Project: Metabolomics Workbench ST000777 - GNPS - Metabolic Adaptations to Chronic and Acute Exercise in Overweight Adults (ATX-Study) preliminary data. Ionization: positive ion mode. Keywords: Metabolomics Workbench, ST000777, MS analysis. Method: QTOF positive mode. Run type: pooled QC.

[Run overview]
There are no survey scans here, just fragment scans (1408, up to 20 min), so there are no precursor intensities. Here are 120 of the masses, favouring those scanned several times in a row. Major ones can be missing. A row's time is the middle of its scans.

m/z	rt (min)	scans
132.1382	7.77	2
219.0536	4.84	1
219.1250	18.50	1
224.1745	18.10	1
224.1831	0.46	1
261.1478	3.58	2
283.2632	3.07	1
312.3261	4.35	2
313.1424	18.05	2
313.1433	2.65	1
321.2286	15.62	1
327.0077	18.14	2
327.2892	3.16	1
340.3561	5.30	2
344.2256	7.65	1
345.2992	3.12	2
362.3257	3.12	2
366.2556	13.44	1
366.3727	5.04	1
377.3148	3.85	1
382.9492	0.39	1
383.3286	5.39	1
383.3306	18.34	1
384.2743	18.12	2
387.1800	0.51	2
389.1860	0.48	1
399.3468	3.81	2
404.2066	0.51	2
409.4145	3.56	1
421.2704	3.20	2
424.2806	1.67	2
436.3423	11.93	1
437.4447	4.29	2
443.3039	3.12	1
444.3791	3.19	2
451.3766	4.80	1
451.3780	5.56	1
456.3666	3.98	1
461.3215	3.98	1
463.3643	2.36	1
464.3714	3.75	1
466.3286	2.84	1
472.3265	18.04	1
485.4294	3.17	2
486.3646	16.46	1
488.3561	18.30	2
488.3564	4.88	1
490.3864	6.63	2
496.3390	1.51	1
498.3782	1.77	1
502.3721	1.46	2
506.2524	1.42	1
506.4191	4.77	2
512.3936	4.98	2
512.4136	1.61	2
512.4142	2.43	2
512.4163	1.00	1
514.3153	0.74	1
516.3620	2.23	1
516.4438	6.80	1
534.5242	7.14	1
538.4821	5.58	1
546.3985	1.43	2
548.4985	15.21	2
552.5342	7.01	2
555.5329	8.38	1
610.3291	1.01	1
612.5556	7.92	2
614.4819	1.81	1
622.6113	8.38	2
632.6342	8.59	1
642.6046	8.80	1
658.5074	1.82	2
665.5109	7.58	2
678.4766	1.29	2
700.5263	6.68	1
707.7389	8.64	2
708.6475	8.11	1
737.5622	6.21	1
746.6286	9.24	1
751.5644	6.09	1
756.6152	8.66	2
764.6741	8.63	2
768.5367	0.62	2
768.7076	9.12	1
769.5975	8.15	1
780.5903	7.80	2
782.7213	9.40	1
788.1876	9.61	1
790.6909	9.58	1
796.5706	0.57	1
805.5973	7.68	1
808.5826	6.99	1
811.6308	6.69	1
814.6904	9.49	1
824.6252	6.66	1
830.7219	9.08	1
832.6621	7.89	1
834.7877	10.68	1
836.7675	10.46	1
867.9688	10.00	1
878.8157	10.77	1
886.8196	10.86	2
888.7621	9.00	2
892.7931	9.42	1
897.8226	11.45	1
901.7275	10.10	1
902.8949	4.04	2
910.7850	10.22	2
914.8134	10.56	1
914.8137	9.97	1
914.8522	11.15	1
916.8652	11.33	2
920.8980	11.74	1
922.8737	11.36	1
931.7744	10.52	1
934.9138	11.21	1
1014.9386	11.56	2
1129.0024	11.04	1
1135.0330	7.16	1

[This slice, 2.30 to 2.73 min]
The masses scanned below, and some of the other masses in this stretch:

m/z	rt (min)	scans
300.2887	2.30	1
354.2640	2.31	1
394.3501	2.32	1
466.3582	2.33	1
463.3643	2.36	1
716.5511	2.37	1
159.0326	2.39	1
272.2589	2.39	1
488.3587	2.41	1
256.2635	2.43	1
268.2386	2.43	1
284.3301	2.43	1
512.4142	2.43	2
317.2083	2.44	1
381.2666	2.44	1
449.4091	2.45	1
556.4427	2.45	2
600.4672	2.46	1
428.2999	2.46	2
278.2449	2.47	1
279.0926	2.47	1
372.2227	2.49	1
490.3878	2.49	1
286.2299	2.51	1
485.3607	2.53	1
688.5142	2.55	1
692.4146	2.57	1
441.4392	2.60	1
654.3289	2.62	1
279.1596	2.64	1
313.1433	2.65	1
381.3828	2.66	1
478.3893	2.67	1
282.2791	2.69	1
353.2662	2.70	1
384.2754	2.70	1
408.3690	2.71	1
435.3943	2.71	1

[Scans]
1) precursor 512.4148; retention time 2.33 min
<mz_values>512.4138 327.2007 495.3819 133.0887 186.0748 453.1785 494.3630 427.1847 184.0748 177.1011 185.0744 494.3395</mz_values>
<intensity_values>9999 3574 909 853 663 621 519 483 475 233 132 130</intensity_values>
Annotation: Best ion formula, uncertain: C26H58NO8+. This scan alone may not settle the call.
Peak formulas, by exact mass:
  327.2007 C14H31O8+
  512.4138 C26H58NO8+ precursor

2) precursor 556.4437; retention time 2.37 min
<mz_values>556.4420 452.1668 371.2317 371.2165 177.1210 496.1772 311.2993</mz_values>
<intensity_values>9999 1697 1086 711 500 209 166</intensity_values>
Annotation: Best ion formula, uncertain: C28H62NO9+. This scan alone may not settle the call.

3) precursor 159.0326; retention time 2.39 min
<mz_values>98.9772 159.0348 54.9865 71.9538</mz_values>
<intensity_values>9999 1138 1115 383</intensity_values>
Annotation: Likely inorganic or metal-containing ion.

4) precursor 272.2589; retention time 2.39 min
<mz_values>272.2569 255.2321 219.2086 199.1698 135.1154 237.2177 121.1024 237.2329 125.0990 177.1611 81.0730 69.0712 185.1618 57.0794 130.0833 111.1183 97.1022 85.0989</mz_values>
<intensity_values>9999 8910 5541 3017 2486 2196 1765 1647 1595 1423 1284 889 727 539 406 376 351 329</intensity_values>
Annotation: Best ion formula, uncertain: C16H34NO2+.

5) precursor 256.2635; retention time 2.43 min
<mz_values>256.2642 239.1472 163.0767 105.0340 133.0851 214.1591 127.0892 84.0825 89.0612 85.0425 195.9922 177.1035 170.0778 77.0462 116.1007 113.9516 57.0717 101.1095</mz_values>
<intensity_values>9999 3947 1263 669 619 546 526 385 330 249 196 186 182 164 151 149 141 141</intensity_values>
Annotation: Best ion formula, uncertain: C16H34NO+. This spectrum alone may not be enough to confirm it.

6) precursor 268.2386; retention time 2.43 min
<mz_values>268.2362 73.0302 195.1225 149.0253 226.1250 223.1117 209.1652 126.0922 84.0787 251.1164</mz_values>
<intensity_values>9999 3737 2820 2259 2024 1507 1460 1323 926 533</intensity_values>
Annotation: Losses from the precursor: C3H9N to 209.1652. Low-mass fragments fit 126.0922 C7H12NO+.

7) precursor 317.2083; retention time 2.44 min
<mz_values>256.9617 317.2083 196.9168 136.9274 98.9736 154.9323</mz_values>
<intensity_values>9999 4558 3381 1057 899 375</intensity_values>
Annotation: Best ion formula, uncertain: C18H30NaO3+. This ion alone may not settle the call. Much of the strong signal is not assigned to this ion.

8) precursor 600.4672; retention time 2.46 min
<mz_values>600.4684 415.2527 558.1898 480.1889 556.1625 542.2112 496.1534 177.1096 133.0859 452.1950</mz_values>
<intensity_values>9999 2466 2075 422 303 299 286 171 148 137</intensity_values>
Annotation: Tentatively Polidocanol, CCCCCCCCCCCCOCCOCCOCCOCCOCCOCCOCCOCCOCCO or a related isomer (C30H62O10, [M+NH4]+).

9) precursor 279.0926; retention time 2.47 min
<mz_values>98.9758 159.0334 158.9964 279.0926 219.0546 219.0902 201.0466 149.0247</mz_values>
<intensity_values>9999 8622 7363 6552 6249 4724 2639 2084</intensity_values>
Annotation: Likely metal adduct ion.

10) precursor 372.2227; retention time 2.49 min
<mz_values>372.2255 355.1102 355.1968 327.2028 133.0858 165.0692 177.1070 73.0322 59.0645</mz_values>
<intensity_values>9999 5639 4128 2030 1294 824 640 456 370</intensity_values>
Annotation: Likely formula C15H30O9 ([M+NH4]+, ion C15H34NO9+).
Chance of each structure for C15H30O9 [M+NH4]+:
  O=COCCOCCOCCOCCOCCOCCOCCO (in silico), p=0.22
  something else, p=0.78
Peak formulas, by exact mass:
  133.0858 C6H13O3+
  165.0692 C13H9+
  327.2028 C14H31O8+ (CH3NO lost)
  355.1968 C15H31O9+ (NH3 lost)
  372.2255 C15H34NO9+ precursor

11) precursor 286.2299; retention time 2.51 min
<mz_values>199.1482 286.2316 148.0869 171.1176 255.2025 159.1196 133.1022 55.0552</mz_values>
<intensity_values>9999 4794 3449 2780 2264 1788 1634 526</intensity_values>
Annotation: Low-mass fragments fit 171.1176 C13H15+, 133.1022 C10H13+, 55.0552 C4H7+.

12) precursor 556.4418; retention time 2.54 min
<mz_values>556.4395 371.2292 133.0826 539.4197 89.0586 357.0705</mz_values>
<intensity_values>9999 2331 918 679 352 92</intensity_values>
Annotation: Tentatively Octaethylene glycol monododecyl ether, CCCCCCCCCCCCOCCOCCOCCOCCOCCOCCOCCOCCO or a related isomer (C28H58O9, [M+NH4]+).
Chance of each structure for C28H58O9 [M+NH4]+:
  Octaethylene glycol monododecyl ether, CCCCCCCCCCCCOCCOCCOCCOCCOCCOCCOCCOCCO, p=0.41
  something else, p=0.59
Peak formulas, by exact mass:
  371.2292 C16H35O9+
  539.4197 C28H59O9+ (NH3 lost)
  556.4395 C28H62NO9+ precursor

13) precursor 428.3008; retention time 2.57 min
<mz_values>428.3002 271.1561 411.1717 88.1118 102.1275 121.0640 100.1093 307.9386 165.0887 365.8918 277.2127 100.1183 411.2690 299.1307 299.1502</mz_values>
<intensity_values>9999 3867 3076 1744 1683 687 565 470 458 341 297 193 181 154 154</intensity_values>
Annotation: Low-mass fragments fit 102.1275 C6H16N+, 88.1118 C5H14N+.

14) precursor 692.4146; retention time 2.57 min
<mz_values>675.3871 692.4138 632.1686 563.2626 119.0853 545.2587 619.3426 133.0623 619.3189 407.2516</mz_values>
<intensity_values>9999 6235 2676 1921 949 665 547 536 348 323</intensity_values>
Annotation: Losses from the precursor: NH3 to 675.3871. Low-mass fragments fit 119.0853 C9H11+.

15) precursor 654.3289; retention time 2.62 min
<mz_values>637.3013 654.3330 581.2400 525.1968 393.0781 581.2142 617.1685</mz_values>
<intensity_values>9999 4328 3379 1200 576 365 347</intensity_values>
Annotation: Best ion formula, uncertain: C33H54NO8P2+. This scan alone may not settle the call.

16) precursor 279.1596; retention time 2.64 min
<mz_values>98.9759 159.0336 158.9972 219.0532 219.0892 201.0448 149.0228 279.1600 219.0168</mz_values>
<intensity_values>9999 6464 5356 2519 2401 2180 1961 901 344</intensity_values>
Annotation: Probably not a sample metabolite as such: calcium adduct ion, CaC10H27N2O4+.

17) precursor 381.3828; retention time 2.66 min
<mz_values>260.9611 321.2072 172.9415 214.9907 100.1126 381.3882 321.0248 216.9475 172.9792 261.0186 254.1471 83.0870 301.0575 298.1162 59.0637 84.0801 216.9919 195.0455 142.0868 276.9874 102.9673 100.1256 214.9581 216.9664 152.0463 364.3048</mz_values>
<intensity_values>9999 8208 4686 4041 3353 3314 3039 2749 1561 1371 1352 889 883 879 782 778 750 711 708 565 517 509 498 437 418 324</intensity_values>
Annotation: Low-mass fragments fit 100.1126 C6H14N+, 84.0801 C5H10N+.

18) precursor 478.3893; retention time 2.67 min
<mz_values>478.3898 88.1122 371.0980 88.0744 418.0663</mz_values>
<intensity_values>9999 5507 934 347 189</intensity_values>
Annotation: Best ion formula, uncertain: C29H52NO4+. Likely class: Steroids and steroid derivatives.
Peak formulas, by exact mass:
  88.1122 C5H14N+
  478.3898 C29H52NO4+ precursor

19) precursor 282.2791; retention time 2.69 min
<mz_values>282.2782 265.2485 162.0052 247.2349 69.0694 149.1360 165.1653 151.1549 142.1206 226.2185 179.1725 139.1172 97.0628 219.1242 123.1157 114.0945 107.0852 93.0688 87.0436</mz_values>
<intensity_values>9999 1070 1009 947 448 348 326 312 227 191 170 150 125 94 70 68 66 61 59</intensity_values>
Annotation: Best ion formula, uncertain: C18H36NO+.

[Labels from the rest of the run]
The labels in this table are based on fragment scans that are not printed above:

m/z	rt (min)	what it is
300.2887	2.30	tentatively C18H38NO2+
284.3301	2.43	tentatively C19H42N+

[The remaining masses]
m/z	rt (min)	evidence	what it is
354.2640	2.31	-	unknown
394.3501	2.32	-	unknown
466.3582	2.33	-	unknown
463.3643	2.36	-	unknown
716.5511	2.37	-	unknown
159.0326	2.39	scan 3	probably an inorganic or metal-containing ion
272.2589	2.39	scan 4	tentatively C16H34NO2+
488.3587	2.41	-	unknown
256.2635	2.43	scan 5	tentatively C16H34NO+
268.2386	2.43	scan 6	unknown
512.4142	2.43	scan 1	tentatively C26H58NO8+
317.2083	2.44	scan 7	tentatively C18H30NaO3+ (the spectrum may be mixed)
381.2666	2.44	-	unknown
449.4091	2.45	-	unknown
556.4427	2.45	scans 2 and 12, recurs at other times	tentatively Octaethylene glycol monododecyl ether or an isomer, C28H58O9 [M+NH4]+, usually a lab contaminant (perhaps background, or a peak's tail)
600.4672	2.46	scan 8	tentatively Polidocanol or an isomer, C30H62O10 [M+NH4]+, usually a lab contaminant
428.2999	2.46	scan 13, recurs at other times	unknown (perhaps background, or a peak's tail)
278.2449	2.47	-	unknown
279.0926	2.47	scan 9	probably a metal adduct ion
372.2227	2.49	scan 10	probably C15H30O9 [M+NH4]+
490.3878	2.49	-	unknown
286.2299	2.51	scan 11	unknown
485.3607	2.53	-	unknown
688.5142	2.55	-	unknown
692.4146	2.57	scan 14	unknown
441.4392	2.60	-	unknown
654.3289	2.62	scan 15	tentatively C33H54NO8P2+
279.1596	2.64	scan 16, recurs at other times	probably a calcium adduct ion (perhaps background, or a peak's tail)
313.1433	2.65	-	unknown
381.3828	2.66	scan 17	unknown
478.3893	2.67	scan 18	tentatively C29H52NO4+
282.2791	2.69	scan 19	tentatively C18H36NO+
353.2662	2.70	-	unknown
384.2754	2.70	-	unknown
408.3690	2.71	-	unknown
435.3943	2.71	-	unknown